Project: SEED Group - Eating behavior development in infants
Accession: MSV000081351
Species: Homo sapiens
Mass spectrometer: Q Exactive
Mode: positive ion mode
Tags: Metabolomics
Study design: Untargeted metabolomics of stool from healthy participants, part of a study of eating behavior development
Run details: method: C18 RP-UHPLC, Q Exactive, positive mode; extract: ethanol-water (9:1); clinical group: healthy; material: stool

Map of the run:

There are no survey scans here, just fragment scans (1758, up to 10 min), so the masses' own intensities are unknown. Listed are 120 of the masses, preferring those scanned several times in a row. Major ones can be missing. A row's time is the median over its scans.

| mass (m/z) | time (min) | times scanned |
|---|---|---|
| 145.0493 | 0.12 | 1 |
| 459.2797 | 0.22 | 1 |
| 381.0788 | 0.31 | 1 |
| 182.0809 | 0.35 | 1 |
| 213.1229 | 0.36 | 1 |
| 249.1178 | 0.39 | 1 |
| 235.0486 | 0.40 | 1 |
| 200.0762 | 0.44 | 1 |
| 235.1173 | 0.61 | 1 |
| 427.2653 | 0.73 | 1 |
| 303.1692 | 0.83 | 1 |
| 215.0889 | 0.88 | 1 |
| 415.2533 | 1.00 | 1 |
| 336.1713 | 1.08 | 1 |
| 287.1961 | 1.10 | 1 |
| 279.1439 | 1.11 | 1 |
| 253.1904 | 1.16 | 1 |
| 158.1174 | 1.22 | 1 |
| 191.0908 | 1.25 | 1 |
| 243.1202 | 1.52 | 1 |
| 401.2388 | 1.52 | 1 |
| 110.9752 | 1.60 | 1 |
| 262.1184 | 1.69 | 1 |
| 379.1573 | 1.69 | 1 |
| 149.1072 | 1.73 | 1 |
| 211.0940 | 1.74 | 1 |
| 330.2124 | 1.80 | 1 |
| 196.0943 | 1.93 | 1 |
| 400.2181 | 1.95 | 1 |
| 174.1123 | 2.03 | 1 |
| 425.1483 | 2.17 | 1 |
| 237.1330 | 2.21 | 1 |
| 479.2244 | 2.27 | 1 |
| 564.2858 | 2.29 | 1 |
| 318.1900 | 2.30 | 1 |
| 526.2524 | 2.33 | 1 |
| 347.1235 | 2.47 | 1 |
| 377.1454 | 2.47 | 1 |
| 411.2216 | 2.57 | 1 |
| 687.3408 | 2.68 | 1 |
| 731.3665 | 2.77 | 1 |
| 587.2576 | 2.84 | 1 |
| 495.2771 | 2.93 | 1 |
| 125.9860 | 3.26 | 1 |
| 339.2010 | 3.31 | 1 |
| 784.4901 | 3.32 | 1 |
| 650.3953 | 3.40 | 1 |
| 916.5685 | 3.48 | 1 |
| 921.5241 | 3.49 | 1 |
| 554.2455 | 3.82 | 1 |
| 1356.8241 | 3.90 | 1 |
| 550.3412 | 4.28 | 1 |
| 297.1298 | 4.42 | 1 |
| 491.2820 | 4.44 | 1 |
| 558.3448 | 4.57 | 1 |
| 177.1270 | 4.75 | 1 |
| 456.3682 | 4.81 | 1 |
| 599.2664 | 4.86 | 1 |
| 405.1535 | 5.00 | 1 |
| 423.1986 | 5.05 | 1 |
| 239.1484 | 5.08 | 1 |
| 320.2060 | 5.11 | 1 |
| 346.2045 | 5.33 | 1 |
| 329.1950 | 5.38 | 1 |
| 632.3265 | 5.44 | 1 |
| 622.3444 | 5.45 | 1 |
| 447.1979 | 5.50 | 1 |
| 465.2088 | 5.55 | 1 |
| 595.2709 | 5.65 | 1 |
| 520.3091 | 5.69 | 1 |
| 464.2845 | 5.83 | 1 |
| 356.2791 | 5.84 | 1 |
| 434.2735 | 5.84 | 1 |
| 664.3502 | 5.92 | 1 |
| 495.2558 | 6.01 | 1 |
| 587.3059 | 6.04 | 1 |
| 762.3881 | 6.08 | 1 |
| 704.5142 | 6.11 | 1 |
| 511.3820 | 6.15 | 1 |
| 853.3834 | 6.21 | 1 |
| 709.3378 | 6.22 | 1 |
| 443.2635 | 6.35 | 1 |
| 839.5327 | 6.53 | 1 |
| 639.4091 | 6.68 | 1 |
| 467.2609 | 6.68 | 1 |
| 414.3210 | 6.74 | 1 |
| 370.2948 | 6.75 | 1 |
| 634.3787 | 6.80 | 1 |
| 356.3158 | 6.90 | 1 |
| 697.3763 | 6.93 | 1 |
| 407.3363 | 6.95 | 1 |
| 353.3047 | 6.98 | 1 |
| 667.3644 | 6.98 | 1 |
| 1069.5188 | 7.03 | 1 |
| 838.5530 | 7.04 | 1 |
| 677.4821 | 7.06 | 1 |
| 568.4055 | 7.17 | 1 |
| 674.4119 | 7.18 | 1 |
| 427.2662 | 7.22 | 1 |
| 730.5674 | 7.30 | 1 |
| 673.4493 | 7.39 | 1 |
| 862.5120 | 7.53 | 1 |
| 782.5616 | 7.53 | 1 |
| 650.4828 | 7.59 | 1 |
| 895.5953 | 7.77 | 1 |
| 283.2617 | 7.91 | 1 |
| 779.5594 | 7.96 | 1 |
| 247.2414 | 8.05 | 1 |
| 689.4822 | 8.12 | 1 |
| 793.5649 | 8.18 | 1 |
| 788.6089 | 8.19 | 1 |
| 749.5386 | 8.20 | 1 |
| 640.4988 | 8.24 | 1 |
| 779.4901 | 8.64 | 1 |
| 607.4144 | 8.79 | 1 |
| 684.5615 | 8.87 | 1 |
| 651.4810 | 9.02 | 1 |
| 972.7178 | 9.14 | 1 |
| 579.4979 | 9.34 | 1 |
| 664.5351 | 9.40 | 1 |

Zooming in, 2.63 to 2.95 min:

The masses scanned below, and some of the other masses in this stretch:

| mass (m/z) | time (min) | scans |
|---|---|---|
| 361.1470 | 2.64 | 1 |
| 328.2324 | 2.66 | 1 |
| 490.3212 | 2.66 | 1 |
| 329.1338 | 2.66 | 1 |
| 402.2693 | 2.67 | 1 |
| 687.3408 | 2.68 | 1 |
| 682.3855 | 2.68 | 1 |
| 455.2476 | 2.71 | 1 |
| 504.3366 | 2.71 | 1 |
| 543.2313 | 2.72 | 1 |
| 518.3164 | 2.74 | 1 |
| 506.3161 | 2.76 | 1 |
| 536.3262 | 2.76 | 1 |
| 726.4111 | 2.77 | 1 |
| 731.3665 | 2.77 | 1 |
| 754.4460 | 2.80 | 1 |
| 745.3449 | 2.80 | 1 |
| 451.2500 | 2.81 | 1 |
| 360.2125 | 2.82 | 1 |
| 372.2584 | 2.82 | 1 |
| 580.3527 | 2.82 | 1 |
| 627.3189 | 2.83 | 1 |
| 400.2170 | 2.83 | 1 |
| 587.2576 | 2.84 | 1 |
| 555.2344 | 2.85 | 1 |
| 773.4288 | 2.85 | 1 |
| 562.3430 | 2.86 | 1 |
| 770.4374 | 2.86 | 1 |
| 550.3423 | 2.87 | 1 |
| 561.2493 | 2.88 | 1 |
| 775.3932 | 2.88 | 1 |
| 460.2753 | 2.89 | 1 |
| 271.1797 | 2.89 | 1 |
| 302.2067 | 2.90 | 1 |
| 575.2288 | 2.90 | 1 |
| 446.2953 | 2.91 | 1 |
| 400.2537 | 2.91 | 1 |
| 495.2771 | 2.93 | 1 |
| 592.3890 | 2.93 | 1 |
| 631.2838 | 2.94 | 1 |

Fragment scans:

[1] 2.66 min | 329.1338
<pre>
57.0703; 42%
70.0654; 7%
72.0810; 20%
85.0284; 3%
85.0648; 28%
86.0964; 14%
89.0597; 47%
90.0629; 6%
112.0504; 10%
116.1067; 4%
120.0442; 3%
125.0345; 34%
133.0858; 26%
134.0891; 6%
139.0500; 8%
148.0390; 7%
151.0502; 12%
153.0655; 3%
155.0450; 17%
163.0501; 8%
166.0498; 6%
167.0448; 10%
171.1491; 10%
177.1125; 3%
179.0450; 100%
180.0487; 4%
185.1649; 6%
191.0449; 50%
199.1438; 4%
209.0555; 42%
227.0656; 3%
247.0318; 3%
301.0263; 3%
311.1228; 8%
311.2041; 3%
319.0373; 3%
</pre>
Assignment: C14H21N2O7+; most likely C14H20N2O7 as [M+H]+. No structure assigned. Confidence 0.96.
Peak assignments:
  57.0703 C4H9+
  70.0654 C4H8N+
  72.0810 C4H10N+
  85.0648 C5H9O+
  86.0964 C5H12N+
  89.0597 C4H9O2+
  125.0345 C5H5N2O2+
  139.0500 C6H7N2O2+
  148.0390 C8H6NO2+
  151.0502 C7H7N2O2+
  155.0450 C6H7N2O3+
  163.0501 C8H7N2O2+
  166.0498 C8H8NO3+
  167.0448 C7H7N2O3+
  179.0450 C8H7N2O3+
  209.0555 C9H9N2O4+
  311.1228 C14H19N2O6+

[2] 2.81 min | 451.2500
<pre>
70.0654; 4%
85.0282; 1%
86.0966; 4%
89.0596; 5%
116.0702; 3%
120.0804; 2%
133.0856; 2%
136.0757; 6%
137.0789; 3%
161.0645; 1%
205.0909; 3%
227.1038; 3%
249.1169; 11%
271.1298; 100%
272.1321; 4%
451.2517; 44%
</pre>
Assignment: Ion formula C19H40NaO10+; adduct and structure open. Another ion of the same compound would help confirm this. Much of the strong signal is not assigned to this ion.

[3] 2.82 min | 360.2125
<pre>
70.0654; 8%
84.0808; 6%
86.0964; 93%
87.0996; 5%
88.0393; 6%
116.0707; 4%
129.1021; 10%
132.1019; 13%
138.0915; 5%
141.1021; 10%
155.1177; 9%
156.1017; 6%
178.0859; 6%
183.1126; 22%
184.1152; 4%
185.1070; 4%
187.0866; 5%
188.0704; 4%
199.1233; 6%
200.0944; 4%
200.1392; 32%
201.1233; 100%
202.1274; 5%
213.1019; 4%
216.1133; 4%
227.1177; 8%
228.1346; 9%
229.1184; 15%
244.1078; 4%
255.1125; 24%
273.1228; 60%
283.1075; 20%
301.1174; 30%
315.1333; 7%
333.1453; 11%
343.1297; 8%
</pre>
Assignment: C16H30N3O6+; most likely C16H29N3O6 as [M+H]+. No structure assigned. Confidence 0.90.
Peak assignments:
  70.0654 C4H8N+
  84.0808 C5H10N+
  86.0964 C5H12N+
  88.0393 C3H6NO2+
  116.0707 C5H10NO2+
  129.1021 C6H13N2O+
  132.1019 C6H14NO2+
  138.0915 C8H12NO+
  141.1021 C7H13N2O+
  155.1177 C8H15N2O+
  156.1017 C8H14NO2+
  178.0859 C10H12NO2+
  183.1126 C9H15N2O2+
  187.0866 C11H11N2O+
  199.1233 C13H15N2+
  200.1392 C9H18N3O2+
  201.1233 C9H17N2O3+
  227.1177 C14H15N2O+
  228.1346 C10H18N3O3+
  229.1184 C10H17N2O4+
Candidates for C16H29N3O6 [M+H]+, with the chance of each:
  0.10 Leu-Asp-Ile, CCC(C)C(NC(=O)C(CC(=O)O)NC(=O)C(N)CC(C)C)C(=O)O
  0.08 Ile-Asp-Ile, CCC(C)C(N)C(=O)NC(CC(=O)O)C(=O)NC(C(=O)O)C(C)CC
  0.06 Leu-Asp-Leu, CC(C)CC(N)C(=O)NC(CC(=O)O)C(=O)NC(CC(C)C)C(=O)O
  0.04 Ile-Asp-Leu, CCC(C)C(N)C(=O)NC(CC(=O)O)C(=O)NC(CC(C)C)C(=O)O
  0.72 something else

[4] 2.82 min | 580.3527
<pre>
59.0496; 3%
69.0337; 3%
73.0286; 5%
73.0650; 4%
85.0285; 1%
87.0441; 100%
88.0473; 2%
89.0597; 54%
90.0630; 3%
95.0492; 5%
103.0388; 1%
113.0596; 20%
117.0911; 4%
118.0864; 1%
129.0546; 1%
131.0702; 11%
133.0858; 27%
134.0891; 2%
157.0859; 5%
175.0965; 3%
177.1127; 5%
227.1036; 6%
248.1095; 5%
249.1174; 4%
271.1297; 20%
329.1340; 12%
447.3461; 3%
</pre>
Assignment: Ion formula probably C24H54NO14+. Confidence 0.66. Likely class: Organooxygen compounds.
Peak assignments:
  73.0286 C3H5O2+
  73.0650 C4H9O+
  87.0441 C4H7O2+
  89.0597 C4H9O2+
  95.0492 C6H7O+
  113.0596 C6H9O2+
  131.0702 C6H11O3+
  157.0859 C8H13O3+
  177.1127 C8H17O4+
Candidates for C24H50O14 [M+NH4]+, with the chance of each:
  0.20 OCCOCCOCCOCCOCCOCCOCCOCCOCCOCCOCCOCCOO
  0.04 OCCOCCOCCOCCOCCOCCOOCCOCCOCCOCCOCCOCCO
  0.76 something else

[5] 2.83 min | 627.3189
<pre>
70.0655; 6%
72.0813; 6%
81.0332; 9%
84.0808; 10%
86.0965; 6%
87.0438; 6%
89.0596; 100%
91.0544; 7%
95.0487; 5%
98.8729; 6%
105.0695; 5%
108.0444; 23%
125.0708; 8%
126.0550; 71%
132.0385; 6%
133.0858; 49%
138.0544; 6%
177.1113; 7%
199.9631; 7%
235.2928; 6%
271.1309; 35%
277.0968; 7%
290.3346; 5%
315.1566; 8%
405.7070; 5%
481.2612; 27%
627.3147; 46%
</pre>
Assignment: Neutral losses: C6H10O4 to 481.2612. By mass alone: 126.0550 C6H8NO2+, 125.0708 C6H9N2O+, 108.0444 C6H6NO+, 105.0695 C8H9+, 91.0544 C7H7+, 89.0596 C4H9O2+, 87.0438 C4H7O2+, 86.0965 C5H12N+, 84.0808 C5H10N+, 81.0332 C5H5O+, 72.0813 C4H10N+, 70.0655 C4H8N+.

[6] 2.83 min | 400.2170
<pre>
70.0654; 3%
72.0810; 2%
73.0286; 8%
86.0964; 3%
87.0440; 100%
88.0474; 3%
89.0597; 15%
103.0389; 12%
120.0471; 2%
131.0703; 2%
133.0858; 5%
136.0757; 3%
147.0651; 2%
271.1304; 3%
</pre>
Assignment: C16H34NO10+; most likely C16H30O10 as [M+NH4]+. No structure assigned. Confidence 0.96. Likely class: Carboxylic acids and derivatives.
Peak assignments:
  73.0286 C3H5O2+
  87.0440 C4H7O2+
  89.0597 C4H9O2+
  103.0389 C4H7O3+
Candidates for C16H30O10 [M+NH4]+, with the chance of each:
  0.21 CC(=O)OCCOCCOCCOCCOCCOCCOCC(=O)O
  0.79 something else

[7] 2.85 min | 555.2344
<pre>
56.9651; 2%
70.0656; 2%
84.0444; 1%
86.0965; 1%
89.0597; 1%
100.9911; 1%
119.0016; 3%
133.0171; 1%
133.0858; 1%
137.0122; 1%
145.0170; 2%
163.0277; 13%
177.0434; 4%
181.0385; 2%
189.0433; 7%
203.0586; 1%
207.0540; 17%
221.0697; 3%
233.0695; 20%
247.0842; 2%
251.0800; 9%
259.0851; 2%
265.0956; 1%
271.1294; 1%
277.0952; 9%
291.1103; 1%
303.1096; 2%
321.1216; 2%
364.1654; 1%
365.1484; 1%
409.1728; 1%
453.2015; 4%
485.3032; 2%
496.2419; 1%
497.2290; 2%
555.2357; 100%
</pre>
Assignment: By mass alone: 89.0597 C4H9O2+, 86.0965 C5H12N+, 70.0656 C4H8N+.

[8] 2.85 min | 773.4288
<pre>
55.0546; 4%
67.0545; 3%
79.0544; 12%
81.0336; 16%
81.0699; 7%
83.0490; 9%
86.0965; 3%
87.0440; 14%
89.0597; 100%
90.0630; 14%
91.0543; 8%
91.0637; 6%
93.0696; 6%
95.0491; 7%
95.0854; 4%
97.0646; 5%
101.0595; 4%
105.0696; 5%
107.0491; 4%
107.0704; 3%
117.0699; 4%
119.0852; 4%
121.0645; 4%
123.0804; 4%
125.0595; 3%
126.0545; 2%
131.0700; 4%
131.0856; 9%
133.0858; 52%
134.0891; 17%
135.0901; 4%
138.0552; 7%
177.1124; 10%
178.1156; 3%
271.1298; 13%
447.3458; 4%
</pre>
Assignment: By mass alone: 138.0552 C7H8NO2+, 131.0856 C10H11+, 95.0491 C6H7O+, 93.0696 C7H9+, 91.0543 C7H7+, 89.0597 C4H9O2+, 87.0440 C4H7O2+, 83.0490 C5H7O+, 81.0699 C6H9+, 81.0336 C5H5O+, 79.0544 C6H7+.

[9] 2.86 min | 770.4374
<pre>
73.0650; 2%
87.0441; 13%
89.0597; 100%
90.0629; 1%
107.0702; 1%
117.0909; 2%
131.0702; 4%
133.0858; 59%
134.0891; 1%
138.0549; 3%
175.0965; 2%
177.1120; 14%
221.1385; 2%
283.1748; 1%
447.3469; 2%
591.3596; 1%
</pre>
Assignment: By mass alone: 89.0597 C4H9O2+, 87.0441 C4H7O2+.

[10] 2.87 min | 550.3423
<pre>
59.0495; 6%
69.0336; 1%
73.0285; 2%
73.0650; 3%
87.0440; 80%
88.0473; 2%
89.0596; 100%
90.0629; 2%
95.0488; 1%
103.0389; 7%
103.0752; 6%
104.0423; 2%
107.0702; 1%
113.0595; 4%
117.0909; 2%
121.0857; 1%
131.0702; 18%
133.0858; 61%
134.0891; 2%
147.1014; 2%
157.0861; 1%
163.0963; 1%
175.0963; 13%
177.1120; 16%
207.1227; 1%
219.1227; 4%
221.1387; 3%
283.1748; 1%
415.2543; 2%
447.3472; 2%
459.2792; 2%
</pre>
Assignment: C23H52NO13+; most likely C23H48O13 as [M+NH4]+. No structure assigned. Confidence 0.88.
Peak assignments:
  59.0495 C3H7O+
  87.0440 C4H7O2+
  89.0596 C4H9O2+
  103.0389 C4H7O3+
  103.0752 C5H11O2+
  131.0702 C6H11O3+
  175.0963 C8H15O4+
  177.1120 C8H17O4+

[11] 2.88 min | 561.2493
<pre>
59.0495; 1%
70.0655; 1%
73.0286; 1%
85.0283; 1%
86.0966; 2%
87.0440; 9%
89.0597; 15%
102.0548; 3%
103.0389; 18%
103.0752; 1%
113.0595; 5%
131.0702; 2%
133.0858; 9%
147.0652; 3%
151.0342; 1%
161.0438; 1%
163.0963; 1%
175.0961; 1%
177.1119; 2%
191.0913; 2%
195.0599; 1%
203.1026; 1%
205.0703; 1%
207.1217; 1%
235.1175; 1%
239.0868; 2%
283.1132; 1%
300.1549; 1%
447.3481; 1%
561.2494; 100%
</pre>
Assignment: Formula candidates: C21H41N2O15+, score 0.54. If C21H41N2O15+: fragment formulas: 283.1132 C9H19N2O8+, 239.0868 C7H15N2O7+, 235.1175 C10H19O6+, 207.1217 C9H19O5+, 205.0703 C8H13O6+, 203.1026 C8H15N2O4+, 191.0913 C8H15O5+, 177.1119 C8H17O4+, 175.0961 C8H15O4+, 163.0963 C7H15O4+, 161.0438 C6H9O5+, 151.0342 C3H7N2O5+, 147.0652 C6H11O4+, 131.0702 C6H11O3+, 113.0595 C6H9O2+, 103.0752 C5H11O2+, 103.0389 C4H7O3+, 102.0548 C4H8NO2+, 89.0597 C4H9O2+, 87.0440 C4H7O2+, 86.0966 C5H12N+, 85.0283 C4H5O2+, 73.0286 C3H5O2+, 70.0655 C4H8N+, 59.0495 C3H7O+.

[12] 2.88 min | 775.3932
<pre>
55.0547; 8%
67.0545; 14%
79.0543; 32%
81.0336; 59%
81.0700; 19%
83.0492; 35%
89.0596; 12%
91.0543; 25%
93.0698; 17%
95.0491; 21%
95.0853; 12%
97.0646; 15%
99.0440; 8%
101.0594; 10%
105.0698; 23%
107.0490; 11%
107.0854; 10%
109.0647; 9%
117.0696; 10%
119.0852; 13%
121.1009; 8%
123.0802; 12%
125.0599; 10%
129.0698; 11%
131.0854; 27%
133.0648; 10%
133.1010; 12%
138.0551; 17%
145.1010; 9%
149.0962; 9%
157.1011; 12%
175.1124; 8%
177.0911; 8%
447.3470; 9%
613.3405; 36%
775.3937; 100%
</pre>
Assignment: Neutral losses: C6H10O5 to 613.3405. By mass alone: 157.1011 C12H13+, 149.0962 C10H13O+, 145.1010 C11H13+, 138.0551 C7H8NO2+, 131.0854 C10H11+, 129.0698 C10H9+, 125.0599 C7H9O2+, 123.0802 C8H11O+, 121.1009 C9H13+, 119.0852 C9H11+, 117.0696 C9H9+, 109.0647 C7H9O+, 107.0854 C8H11+, 107.0490 C7H7O+, 105.0698 C8H9+, 101.0594 C5H9O2+, 99.0440 C5H7O2+, 97.0646 C6H9O+, 95.0853 C7H11+, 95.0491 C6H7O+, 93.0698 C7H9+, 91.0543 C7H7+, 89.0596 C4H9O2+, 83.0492 C5H7O+, 81.0700 C6H9+, 81.0336 C5H5O+, 79.0543 C6H7+, 67.0545 C5H7+, 55.0547 C4H7+.

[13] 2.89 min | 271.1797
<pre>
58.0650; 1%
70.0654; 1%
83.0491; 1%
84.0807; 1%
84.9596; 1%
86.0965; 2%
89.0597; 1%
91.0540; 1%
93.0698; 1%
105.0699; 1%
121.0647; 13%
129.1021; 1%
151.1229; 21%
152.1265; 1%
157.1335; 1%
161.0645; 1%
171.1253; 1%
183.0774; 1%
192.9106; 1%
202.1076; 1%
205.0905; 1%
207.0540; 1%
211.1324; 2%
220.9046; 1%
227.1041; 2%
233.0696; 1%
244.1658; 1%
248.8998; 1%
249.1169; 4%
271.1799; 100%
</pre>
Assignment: Formula candidates: C17H23N2O+, score 0.32. By mass alone: 151.1229 C9H15N2+, 121.0647 C8H9O+, 93.0698 C7H9+, 86.0965 C5H12N+, 70.0654 C4H8N+.

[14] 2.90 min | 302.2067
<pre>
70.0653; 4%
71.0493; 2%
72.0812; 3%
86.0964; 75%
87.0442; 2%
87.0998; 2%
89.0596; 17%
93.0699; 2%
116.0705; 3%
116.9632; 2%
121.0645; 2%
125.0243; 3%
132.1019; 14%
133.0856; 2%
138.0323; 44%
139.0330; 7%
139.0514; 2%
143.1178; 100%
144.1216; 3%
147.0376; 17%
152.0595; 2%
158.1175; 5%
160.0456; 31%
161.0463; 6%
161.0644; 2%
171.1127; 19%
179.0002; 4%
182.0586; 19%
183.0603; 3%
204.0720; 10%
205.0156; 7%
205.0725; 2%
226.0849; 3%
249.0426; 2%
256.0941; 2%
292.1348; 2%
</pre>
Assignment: Ion formula probably C14H28N3O4+. Confidence 0.53.
Peak assignments:
  86.0964 C5H12N+
  132.1019 C6H14NO2+
  143.1178 C7H15N2O+
  158.1175 C8H16NO2+
  171.1127 C8H15N2O2+
Candidates for C14H27N3O4 [M+H]+, with the chance of each:
  0.08 Gly-Leu-Ile, CCC(C)C(NC(=O)C(CC(C)C)NC(=O)CN)C(=O)O
  0.08 Gly-Ile-Ile, CCC(C)C(NC(=O)C(NC(=O)CN)C(C)CC)C(=O)O
  0.07 Gly-Leu-Leu, CC(C)CC(NC(=O)C(CC(C)C)NC(=O)CN)C(=O)O
  0.06 Gly-Ile-Leu, CCC(C)C(NC(=O)CN)C(=O)NC(CC(C)C)C(=O)O
  0.04 Ala-Val-Ile, CCC(C)C(NC(=O)C(NC(=O)C(C)N)C(C)C)C(=O)O
  0.67 something else

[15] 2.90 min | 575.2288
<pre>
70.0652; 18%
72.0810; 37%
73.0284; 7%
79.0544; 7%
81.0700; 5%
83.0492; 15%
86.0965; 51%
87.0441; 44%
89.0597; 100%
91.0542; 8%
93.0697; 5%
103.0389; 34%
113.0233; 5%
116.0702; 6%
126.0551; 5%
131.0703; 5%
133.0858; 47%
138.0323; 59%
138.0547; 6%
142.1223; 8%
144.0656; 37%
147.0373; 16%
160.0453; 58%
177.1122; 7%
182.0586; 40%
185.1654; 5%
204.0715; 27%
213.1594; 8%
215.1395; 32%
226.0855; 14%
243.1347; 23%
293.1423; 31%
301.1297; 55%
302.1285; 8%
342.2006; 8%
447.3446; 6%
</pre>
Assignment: By mass alone: 144.0656 C6H10NO3+, 142.1223 C8H16NO+, 138.0547 C7H8NO2+, 116.0702 C5H10NO2+, 103.0389 C4H7O3+, 93.0697 C7H9+, 91.0542 C7H7+, 89.0597 C4H9O2+, 87.0441 C4H7O2+, 86.0965 C5H12N+, 83.0492 C5H7O+, 79.0544 C6H7+, 73.0284 C3H5O2+, 72.0810 C4H10N+, 70.0652 C4H8N+.

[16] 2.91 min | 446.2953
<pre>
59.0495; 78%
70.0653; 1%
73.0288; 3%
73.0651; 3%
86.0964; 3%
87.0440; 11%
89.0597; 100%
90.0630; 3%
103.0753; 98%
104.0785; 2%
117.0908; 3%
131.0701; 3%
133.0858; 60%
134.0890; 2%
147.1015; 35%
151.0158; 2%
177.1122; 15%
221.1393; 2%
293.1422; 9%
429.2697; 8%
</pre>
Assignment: Likely nonaethylene glycol monomethyl ether, COCCOCCOCCOCCOCCOCCOCCOCCOCCO (C19H40O10, [M+NH4]+). Confidence 0.74. Likely class: Organooxygen compounds.
Peak assignments:
  59.0495 C3H7O+
  87.0440 C4H7O2+
  89.0597 C4H9O2+
  103.0753 C5H11O2+ (piece *CCOCCOC)
  147.1015 C7H15O3+ (piece *CCOCCOCCOC)
  177.1122 C8H17O4+
  429.2697 C19H41O10+
Candidates for C19H40O10 [M+NH4]+, with the chance of each:
  0.74 nonaethylene glycol monomethyl ether, COCCOCCOCCOCCOCCOCCOCCOCCOCCO
  0.26 something else

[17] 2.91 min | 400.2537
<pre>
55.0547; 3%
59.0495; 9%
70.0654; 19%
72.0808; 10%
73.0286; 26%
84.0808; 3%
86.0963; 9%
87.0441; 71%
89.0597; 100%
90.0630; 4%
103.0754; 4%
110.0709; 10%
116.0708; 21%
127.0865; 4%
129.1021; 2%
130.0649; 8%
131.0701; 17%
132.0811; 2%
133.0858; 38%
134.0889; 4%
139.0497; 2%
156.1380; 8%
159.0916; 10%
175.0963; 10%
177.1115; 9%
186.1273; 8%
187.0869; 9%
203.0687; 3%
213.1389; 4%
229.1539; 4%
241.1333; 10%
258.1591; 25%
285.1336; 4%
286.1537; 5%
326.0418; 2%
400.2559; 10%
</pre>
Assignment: Ion formula C17H38NO9+; adduct and structure open. This scan alone may not settle the call. Confidence 0.93.
Peak assignments:
  59.0495 C3H7O+
  73.0286 C3H5O2+
  87.0441 C4H7O2+
  89.0597 C4H9O2+
  103.0754 C5H11O2+
  131.0701 C6H11O3+
  156.1380 C9H18NO+
  175.0963 C8H15O4+
  177.1115 C8H17O4+
  186.1273 C13H16N+
  400.2559 C17H38NO9+ (precursor)

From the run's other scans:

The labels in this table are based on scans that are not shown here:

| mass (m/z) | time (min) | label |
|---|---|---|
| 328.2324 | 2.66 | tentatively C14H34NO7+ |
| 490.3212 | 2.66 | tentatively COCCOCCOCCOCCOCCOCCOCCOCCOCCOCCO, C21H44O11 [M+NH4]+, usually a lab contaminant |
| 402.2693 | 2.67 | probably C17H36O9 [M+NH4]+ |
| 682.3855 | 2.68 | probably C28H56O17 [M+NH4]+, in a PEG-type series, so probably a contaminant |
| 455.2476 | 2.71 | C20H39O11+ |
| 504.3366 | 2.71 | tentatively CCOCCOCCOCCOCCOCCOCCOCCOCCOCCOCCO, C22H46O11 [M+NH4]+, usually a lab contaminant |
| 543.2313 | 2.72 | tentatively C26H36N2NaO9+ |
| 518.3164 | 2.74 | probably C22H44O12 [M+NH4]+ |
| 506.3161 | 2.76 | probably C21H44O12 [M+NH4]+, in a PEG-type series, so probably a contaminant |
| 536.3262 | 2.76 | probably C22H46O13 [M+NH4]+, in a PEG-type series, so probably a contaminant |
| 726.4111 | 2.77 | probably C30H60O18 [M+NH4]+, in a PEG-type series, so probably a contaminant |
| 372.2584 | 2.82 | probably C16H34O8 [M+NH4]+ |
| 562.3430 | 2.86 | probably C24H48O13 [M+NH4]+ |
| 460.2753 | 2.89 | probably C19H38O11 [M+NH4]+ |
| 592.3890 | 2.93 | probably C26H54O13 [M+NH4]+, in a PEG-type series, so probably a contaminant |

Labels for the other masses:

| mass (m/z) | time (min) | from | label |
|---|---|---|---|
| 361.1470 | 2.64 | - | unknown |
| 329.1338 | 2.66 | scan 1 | probably C14H20N2O7 [M+H]+ |
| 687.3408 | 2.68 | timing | probably [M+Na]+ of the molecule that gives 682.3855 (C28H56O17), in a PEG-type series, so probably a contaminant |
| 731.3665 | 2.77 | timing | probably [M+Na]+ of the molecule that gives 726.4111 (C30H60O18), in a PEG-type series, so probably a contaminant |
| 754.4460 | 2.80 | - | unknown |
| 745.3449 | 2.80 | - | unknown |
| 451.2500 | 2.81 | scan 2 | probably C19H40NaO10+ (the spectrum may be mixed) |
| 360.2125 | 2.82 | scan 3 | probably C16H29N3O6 [M+H]+ |
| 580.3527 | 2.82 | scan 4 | tentatively C24H54NO14+, in a PEG-type series, so probably a contaminant |
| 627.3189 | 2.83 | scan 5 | unknown |
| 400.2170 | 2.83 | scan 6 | probably C16H30O10 [M+NH4]+ |
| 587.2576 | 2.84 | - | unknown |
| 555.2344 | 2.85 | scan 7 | unknown |
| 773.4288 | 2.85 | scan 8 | unknown |
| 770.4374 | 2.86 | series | probably a PEG-type polymer or detergent, one of a series 44.026 Da apart in neutral mass |
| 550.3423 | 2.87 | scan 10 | probably C23H48O13 [M+NH4]+, in a PEG-type series, so probably a contaminant |
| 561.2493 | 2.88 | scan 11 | unknown |
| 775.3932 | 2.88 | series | probably a PEG-type polymer or detergent, one of a series 44.026 Da apart in neutral mass |
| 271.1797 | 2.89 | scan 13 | unknown |
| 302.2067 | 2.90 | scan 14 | tentatively C14H28N3O4+ |
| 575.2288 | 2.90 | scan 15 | unknown |
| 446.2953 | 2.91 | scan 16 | likely nonaethylene glycol monomethyl ether, C19H40O10 [M+NH4]+, usually a lab contaminant |
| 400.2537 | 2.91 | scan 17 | probably C17H38NO9+ |
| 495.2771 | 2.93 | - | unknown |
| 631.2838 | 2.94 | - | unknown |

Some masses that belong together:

- At 2.68 min, 2 masses probably come from one molecule, C28H56O17, in a PEG-type series, so probably a contaminant: 682.3855 [M+NH4]+ and 687.3408 [M+Na]+.
- At 2.77 min, 2 masses probably come from one molecule, C30H60O18, in a PEG-type series, so probably a contaminant: 726.4111 [M+NH4]+ and 731.3665 [M+Na]+.